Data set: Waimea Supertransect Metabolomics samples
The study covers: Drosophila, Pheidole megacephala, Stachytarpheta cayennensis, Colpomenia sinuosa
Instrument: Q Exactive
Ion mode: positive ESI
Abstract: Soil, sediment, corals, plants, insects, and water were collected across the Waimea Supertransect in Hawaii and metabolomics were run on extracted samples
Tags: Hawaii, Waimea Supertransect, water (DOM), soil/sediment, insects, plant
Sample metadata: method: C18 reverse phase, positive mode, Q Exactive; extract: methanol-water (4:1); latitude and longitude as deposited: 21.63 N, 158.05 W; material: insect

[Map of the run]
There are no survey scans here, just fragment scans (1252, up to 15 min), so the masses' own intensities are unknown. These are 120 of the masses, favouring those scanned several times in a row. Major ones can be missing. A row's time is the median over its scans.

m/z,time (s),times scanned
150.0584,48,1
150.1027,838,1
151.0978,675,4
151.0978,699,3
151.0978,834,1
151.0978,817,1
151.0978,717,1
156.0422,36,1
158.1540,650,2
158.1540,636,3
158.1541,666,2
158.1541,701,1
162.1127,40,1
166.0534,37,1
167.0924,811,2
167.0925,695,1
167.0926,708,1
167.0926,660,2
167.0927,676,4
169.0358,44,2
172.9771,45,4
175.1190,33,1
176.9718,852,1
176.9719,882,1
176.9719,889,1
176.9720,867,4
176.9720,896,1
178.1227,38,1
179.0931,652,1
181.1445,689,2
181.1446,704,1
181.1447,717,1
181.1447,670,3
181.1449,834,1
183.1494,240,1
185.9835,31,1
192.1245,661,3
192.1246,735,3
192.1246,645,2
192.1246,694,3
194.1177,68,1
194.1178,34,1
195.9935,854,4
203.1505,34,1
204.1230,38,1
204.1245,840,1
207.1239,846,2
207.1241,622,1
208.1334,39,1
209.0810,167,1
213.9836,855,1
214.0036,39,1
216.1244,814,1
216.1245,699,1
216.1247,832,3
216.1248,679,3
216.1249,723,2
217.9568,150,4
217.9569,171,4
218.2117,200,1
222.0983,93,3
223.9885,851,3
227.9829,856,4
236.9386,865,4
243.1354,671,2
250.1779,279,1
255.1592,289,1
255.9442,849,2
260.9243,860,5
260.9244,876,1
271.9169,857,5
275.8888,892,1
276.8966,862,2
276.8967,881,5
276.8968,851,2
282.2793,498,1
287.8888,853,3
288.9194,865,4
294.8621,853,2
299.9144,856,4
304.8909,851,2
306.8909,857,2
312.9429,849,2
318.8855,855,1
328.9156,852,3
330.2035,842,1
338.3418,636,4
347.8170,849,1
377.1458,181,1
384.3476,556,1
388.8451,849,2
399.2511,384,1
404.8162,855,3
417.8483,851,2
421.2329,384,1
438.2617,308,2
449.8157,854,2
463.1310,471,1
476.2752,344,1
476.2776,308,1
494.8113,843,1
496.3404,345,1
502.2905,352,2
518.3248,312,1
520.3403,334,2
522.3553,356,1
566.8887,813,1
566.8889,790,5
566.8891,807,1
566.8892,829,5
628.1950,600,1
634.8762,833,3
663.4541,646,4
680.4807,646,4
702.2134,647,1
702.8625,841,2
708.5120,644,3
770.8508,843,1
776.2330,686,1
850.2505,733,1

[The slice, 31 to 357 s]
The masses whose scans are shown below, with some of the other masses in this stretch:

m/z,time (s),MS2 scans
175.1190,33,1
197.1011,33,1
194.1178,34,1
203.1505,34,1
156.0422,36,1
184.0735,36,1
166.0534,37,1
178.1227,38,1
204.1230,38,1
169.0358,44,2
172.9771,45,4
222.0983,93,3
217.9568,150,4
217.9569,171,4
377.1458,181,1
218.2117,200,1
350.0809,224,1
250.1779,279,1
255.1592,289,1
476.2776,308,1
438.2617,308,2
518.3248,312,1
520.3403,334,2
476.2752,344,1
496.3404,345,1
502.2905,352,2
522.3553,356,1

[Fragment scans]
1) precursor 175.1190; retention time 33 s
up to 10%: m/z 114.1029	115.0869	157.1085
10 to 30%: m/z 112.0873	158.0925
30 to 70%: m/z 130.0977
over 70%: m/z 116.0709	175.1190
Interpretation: Neutral losses: NH3 to 158.0925, CH3NO to 130.0977. Assigned product ions: 158.0925 C6H12N3O2+, 130.0977 C5H12N3O+, 116.0709 C5H10NO2+, 112.0873 C5H10N3+. [M+H]+ of C6H14N4O2, probably Arginine, NC(N)=NCCCC(N)C(=O)O. Likely class: Carboxylic acids and derivatives.
Structure candidates for C6H14N4O2 [M+H]+, most likely first:
- Arginine, NC(N)=NCCCC(N)C(=O)O: 0.88
- something else: 0.12

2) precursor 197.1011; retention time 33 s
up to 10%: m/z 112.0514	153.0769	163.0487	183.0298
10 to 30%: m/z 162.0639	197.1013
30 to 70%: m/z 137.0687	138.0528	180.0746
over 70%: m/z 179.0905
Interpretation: Appears at about the same time as scan 1, and together they fit one molecule, C6H14N4O2, as [M+H]+ there and [M+Na]+ here. Fragments: 180.0746 C6H11N3NaO2+, 179.0905 C6H12N4NaO+, 138.0528 C5H9NNaO2+, 137.0687 C5H10N2NaO+. C6H14N4O2, seen as [M+Na]+. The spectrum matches Arginine, OC(=O)C(N)CCCNC(=N)N (MSI level 2). Belongs to Organic acids and derivatives / Carboxylic acids and derivatives.

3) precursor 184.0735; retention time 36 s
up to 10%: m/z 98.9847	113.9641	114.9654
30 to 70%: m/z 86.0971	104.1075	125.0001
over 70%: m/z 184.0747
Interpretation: Fragment formulas: 125.0001 C2H6O4P+, 86.0971 C5H12N+. C5H15NO4P, seen as [M]+; assigned to Phosphocholine, C[N+](C)(C)CCOP(=O)([O-])O.
Structure candidates for C5H14NO4P [M]+, most likely first:
- Phosphocholine, C[N+](C)(C)CCOP(=O)([O-])O: 0.93
- something else: 0.07

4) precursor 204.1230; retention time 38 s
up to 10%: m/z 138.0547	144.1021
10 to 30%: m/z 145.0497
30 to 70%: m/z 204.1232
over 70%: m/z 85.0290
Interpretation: Peaks explained: 145.0497 C6H9O4+, 85.0290 C4H5O2+. Composition C9H18NO4+; not identified further.

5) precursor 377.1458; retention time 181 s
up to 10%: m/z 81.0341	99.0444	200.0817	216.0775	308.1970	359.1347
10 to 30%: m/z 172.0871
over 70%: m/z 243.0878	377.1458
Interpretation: Assigned product ions: 216.0775 C11H10N3O2+, 200.0817 C11H10N3O+, 172.0871 C10H10N3+, 99.0444 C5H7O2+, 81.0341 C5H5O+. Level 2: Riboflavin | C17H20N4O6 | [M+H]+ | Cc1cc2nc3c(O)nc(=O)nc-3n(CC(O)C(O)C(O)CO)c2cc1C. Compound class: Pteridines and derivatives.

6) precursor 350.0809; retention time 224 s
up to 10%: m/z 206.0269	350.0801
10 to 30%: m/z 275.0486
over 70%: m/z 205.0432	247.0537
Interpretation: Fragment formulas: 275.0486 C13H11N2O3S+, 247.0537 C12H11N2O2S+, 206.0269 C10H8NO2S+, 205.0432 C10H9N2OS+. Ion C15H16N3O5S+, likely [M+H]+ of C15H15N3O5S; structure open. Likely class: Carboxylic acids and derivatives.

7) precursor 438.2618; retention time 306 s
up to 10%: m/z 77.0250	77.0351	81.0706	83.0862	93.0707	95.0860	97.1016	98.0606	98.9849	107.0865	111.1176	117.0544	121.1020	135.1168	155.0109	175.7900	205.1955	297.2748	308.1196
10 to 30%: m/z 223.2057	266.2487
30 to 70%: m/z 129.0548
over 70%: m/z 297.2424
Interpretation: Level 3: LPE 15:1 | C20H40NO7P | [M+H]+.

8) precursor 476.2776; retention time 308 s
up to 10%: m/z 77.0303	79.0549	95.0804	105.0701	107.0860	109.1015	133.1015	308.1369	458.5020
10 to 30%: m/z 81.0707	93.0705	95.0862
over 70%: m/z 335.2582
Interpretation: [M+H]+ of LPE 18:3, C23H42NO7P (rule-based lipid annotation).

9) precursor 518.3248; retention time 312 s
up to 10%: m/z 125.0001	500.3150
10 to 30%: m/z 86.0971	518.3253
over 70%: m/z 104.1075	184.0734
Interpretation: Fragments: 184.0734 C5H15NO4P+, 125.0001 C2H6O4P+, 104.1075 C5H14NO+, 86.0971 C5H12N+. Level 3: LPC 18:3 | C26H48NO7P | [M+H]+. Double-bond position and branching are not determined.

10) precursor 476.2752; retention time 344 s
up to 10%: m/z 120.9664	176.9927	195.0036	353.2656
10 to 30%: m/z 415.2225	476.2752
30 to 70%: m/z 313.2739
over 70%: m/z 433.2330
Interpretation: Fragments: 433.2330 C19H39NaO7P+, 415.2225 C19H37NaO6P+. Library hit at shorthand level: LPE 16:0 | C21H44NO7P | [M+Na]+. The spectrum gives chain length, not branching or attachment site. Belongs to lysophosphatidylethanolamine.

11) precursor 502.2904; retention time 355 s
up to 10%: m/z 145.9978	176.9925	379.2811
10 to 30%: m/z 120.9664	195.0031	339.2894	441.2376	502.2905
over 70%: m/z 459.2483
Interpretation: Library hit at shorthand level: LPE 18:1 | C23H46NO7P | [M+Na]+. Class: lysophosphatidylethanolamine.

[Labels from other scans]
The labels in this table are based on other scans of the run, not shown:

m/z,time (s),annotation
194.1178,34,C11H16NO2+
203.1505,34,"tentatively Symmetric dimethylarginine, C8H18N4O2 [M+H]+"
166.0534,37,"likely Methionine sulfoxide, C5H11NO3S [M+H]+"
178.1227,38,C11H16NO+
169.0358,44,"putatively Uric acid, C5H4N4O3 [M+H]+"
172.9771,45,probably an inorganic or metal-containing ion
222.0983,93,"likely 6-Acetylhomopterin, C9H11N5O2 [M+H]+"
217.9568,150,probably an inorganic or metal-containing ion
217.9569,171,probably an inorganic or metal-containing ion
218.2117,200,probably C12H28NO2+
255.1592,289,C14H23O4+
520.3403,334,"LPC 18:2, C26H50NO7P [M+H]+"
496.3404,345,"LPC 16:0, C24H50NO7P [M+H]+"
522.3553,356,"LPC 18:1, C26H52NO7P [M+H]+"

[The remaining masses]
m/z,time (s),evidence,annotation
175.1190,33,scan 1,"likely Arginine, C6H14N4O2 [M+H]+"
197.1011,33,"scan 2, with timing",probably [M+Na]+ of the molecule that gives 175.1190 (likely Arginine)
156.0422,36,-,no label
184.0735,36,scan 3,"Phosphocholine, C5H15NO4P [M]+"
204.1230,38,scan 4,C9H18NO4+
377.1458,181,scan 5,"putatively Riboflavin, C17H20N4O6 [M+H]+"
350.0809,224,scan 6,probably C15H15N3O5S [M+H]+
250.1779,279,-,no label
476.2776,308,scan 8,"LPE 18:3, C23H42NO7P [M+H]+"
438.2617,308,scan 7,"LPE 15:1, C20H40NO7P [M+H]+"
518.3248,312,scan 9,"LPC 18:3, C26H48NO7P [M+H]+"
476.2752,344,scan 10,"putatively LPE 16:0, C21H44NO7P [M+Na]+"
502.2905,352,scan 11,"putatively LPE 18:1, C23H46NO7P [M+Na]+"

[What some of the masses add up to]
- At 33 s, 2 masses probably come from one molecule, likely Arginine (C6H14N4O2): 175.1190 [M+H]+ and 197.1011 [M+Na]+.